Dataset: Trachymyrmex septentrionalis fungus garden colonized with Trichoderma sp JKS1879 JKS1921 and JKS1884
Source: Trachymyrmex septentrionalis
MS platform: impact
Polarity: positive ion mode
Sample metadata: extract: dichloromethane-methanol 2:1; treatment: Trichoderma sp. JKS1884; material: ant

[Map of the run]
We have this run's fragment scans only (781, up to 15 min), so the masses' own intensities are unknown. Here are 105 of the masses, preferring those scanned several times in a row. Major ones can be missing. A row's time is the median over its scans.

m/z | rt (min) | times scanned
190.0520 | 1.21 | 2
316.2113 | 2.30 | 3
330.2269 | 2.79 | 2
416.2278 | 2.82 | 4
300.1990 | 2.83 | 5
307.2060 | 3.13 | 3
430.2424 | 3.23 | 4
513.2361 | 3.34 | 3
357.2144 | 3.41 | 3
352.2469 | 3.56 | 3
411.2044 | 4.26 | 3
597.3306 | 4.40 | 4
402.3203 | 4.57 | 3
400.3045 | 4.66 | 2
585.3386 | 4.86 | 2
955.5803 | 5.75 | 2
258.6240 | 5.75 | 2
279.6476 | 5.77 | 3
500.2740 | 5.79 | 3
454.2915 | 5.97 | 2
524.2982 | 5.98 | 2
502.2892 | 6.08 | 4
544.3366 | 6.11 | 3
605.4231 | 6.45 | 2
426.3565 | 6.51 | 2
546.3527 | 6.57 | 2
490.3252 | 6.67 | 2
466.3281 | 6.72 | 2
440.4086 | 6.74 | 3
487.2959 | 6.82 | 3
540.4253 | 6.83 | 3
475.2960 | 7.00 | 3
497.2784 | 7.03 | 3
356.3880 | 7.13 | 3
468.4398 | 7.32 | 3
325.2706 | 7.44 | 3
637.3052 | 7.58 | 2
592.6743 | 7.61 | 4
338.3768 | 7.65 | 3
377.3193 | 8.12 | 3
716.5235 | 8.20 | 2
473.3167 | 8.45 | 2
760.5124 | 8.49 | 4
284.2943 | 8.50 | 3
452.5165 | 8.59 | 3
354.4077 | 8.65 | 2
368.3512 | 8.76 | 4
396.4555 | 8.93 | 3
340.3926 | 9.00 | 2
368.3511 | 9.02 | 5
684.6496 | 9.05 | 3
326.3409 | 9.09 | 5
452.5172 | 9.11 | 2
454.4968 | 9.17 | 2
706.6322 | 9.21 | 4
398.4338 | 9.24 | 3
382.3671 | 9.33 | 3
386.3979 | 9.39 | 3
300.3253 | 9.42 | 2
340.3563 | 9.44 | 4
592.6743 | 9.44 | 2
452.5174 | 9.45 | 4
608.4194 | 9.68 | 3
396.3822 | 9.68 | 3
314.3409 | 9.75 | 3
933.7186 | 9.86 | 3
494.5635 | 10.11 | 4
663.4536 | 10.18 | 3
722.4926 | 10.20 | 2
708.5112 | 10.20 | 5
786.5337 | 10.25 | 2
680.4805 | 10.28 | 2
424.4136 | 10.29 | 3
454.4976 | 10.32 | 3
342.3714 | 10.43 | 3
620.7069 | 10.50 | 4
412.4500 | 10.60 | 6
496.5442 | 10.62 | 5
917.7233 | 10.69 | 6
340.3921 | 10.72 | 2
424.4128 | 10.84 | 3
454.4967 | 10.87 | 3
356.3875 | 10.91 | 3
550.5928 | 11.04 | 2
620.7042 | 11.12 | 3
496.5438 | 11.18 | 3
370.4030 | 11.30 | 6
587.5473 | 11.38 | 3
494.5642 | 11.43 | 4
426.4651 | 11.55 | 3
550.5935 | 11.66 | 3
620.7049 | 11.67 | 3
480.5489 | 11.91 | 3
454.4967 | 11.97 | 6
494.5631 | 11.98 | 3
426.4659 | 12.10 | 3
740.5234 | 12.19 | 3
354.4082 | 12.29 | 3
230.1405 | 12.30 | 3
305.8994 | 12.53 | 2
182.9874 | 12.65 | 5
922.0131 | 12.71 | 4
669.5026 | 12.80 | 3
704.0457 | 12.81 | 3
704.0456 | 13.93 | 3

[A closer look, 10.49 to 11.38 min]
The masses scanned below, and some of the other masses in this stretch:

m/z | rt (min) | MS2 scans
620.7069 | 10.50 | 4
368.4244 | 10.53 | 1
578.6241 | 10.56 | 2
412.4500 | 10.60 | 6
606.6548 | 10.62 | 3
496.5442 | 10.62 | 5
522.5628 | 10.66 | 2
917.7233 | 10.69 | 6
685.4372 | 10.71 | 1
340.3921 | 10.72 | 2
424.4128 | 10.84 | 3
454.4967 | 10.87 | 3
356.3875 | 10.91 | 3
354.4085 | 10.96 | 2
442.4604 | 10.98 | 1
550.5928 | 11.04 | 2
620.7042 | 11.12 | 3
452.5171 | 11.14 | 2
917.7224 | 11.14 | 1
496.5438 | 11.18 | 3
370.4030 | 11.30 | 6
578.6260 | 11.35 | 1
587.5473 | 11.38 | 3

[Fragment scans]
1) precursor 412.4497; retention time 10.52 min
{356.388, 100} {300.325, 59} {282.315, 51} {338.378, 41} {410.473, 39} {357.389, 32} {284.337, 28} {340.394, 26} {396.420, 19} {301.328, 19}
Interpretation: Best ion formula, uncertain: C27H58NO+. This scan alone may not settle the call. Estimated probability 0.81.
Structure candidates for C27H58NO [M]+, most likely first:
2-hydroxypropyl(trioctyl)azanium, CCCCCCCC[N+](CCCCCCCC)(CCCCCCCC)CC(C)O, p=0.10
none of these, p=0.90
Peaks:
396.420 = C26H54NO+ (loss of CH4)
356.388 = C23H50NO+ (loss of C4H8)
340.394 = C23H50N+ (loss of C4H8O)
338.378 = C23H48N+ (loss of C4H10O)
282.315 = C19H40N+

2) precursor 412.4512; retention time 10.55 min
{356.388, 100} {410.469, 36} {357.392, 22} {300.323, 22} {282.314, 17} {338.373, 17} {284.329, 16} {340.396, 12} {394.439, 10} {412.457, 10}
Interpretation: Best ion formula, uncertain: C27H58NO+. This scan alone may not settle the call.

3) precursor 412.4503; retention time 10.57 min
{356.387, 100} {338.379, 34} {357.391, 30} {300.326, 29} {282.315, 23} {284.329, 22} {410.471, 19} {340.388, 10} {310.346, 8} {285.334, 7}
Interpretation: Best ion formula, uncertain: C27H58NO+. This scan alone may not settle the call.

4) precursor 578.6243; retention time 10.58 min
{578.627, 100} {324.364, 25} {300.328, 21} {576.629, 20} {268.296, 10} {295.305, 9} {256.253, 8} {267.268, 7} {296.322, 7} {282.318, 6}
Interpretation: Best ion formula, uncertain: C39H80NO+.

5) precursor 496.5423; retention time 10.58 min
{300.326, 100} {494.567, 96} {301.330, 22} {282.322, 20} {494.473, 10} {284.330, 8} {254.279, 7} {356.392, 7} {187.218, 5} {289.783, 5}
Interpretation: Best ion formula, uncertain: C33H70NO+. This scan alone may not settle the call.

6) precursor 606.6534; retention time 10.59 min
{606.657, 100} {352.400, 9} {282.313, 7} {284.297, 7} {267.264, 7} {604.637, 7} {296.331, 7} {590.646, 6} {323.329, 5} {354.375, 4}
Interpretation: Best ion formula, uncertain: C41H84NO+.

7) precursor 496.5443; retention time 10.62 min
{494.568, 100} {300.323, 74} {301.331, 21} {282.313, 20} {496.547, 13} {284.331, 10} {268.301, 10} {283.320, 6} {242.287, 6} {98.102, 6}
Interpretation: Composition C33H70NO+; not identified further. This scan alone may not settle the call.

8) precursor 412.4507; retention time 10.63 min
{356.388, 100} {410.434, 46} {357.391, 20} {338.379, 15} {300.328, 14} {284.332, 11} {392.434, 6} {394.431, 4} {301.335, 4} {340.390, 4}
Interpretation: Best ion formula, uncertain: C27H58NO+. This scan alone may not settle the call. Estimated probability 0.73.
Peaks:
356.388 = C23H50NO+ (loss of C4H8)
338.379 = C23H48N+ (loss of C4H10O)
300.328 = C19H42NO+
284.332 = C19H42N+

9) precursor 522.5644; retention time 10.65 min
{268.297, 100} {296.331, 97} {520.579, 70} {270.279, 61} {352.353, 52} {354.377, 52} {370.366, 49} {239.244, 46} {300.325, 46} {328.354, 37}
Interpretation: Unassigned.

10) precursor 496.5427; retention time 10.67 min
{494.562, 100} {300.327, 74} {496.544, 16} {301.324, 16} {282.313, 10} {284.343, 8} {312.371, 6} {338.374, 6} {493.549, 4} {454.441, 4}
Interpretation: Best ion formula, uncertain: C33H70NO+. This scan alone may not settle the call.

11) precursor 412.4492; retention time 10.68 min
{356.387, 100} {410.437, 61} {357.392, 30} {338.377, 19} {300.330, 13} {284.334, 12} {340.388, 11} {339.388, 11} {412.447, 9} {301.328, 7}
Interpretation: Best ion formula, uncertain: C27H58NO+. This scan alone may not settle the call.

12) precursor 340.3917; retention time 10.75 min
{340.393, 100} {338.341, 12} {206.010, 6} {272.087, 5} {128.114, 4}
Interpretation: Best ion formula, uncertain: C23H50N+. This scan alone may not settle the call.

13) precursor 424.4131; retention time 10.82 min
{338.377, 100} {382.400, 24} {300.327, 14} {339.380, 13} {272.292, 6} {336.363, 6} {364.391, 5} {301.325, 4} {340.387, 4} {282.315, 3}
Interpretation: Composition C27H54NO2+; not identified further. This scan alone may not settle the call.

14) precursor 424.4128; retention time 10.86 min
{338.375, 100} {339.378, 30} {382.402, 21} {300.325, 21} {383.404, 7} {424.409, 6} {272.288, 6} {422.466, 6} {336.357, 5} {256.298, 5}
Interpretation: Best ion formula, uncertain: C27H54NO2+. This scan alone may not settle the call.

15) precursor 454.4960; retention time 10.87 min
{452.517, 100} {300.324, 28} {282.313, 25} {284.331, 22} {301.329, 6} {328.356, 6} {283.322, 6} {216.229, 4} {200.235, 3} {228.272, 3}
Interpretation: Best ion formula, uncertain: C30H64NO+. This scan alone may not settle the call.

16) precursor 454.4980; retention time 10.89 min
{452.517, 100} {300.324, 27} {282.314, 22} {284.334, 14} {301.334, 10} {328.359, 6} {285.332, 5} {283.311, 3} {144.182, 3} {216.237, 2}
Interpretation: Best ion formula, uncertain: C30H64NO+. This scan alone may not settle the call.

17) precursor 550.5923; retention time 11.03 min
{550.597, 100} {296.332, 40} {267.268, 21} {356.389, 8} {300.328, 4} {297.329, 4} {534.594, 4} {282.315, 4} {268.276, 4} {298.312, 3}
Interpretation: Best ion formula, uncertain: C37H76NO+. This scan alone may not settle the call. Estimated probability 0.68.
Peaks:
550.597 = precursor
356.389 = C23H50NO+
300.328 = C19H42NO+
298.312 = C19H40NO+
296.332 = C20H42N+
282.315 = C19H40N+
267.268 = C18H35O+

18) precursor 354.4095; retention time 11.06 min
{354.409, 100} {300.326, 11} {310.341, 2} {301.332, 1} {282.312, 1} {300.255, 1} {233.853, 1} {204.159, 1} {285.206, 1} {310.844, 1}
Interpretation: Best ion formula, uncertain: C24H52N+. This scan alone may not settle the call.

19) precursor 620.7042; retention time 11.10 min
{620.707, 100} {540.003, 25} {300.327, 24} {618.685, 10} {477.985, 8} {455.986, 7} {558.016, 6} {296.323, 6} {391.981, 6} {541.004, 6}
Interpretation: Reads as inorganic or metal-containing ion. This scan alone may not settle the call. Estimated probability 0.76.

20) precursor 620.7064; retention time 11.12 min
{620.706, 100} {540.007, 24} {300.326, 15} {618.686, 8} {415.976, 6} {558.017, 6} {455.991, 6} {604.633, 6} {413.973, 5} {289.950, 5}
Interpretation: Reads as inorganic or metal-containing ion. This scan alone may not settle the call. Estimated probability 0.75.

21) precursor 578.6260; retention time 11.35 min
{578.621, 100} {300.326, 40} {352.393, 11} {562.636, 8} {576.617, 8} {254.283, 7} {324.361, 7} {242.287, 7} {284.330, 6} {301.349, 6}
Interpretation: Tentative formulas, best first: C39H80NO+, score 0.12.

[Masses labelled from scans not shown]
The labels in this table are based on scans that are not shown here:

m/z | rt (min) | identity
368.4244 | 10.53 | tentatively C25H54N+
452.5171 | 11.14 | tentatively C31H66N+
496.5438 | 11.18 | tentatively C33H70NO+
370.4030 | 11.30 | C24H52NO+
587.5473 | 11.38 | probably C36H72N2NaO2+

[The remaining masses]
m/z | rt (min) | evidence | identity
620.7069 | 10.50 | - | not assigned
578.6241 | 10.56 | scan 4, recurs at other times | tentatively C39H80NO+ (perhaps background, or a peak's tail)
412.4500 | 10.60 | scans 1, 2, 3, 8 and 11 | tentatively C27H58NO+
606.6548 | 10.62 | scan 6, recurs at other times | tentatively C41H84NO+ (perhaps background, or a peak's tail)
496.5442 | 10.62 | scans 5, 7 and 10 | tentatively C33H70NO+
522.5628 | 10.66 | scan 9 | not assigned
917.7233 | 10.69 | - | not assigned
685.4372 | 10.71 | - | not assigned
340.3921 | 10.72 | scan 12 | tentatively C23H50N+
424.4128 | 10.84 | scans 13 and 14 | probably C27H54NO2+
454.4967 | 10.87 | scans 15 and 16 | tentatively C30H64NO+
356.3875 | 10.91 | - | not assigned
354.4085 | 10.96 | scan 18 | tentatively C24H52N+
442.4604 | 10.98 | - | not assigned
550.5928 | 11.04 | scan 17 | tentatively C37H76NO+
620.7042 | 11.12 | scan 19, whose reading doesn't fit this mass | not assigned
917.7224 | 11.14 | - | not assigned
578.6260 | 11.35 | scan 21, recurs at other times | not assigned (perhaps background, or a peak's tail)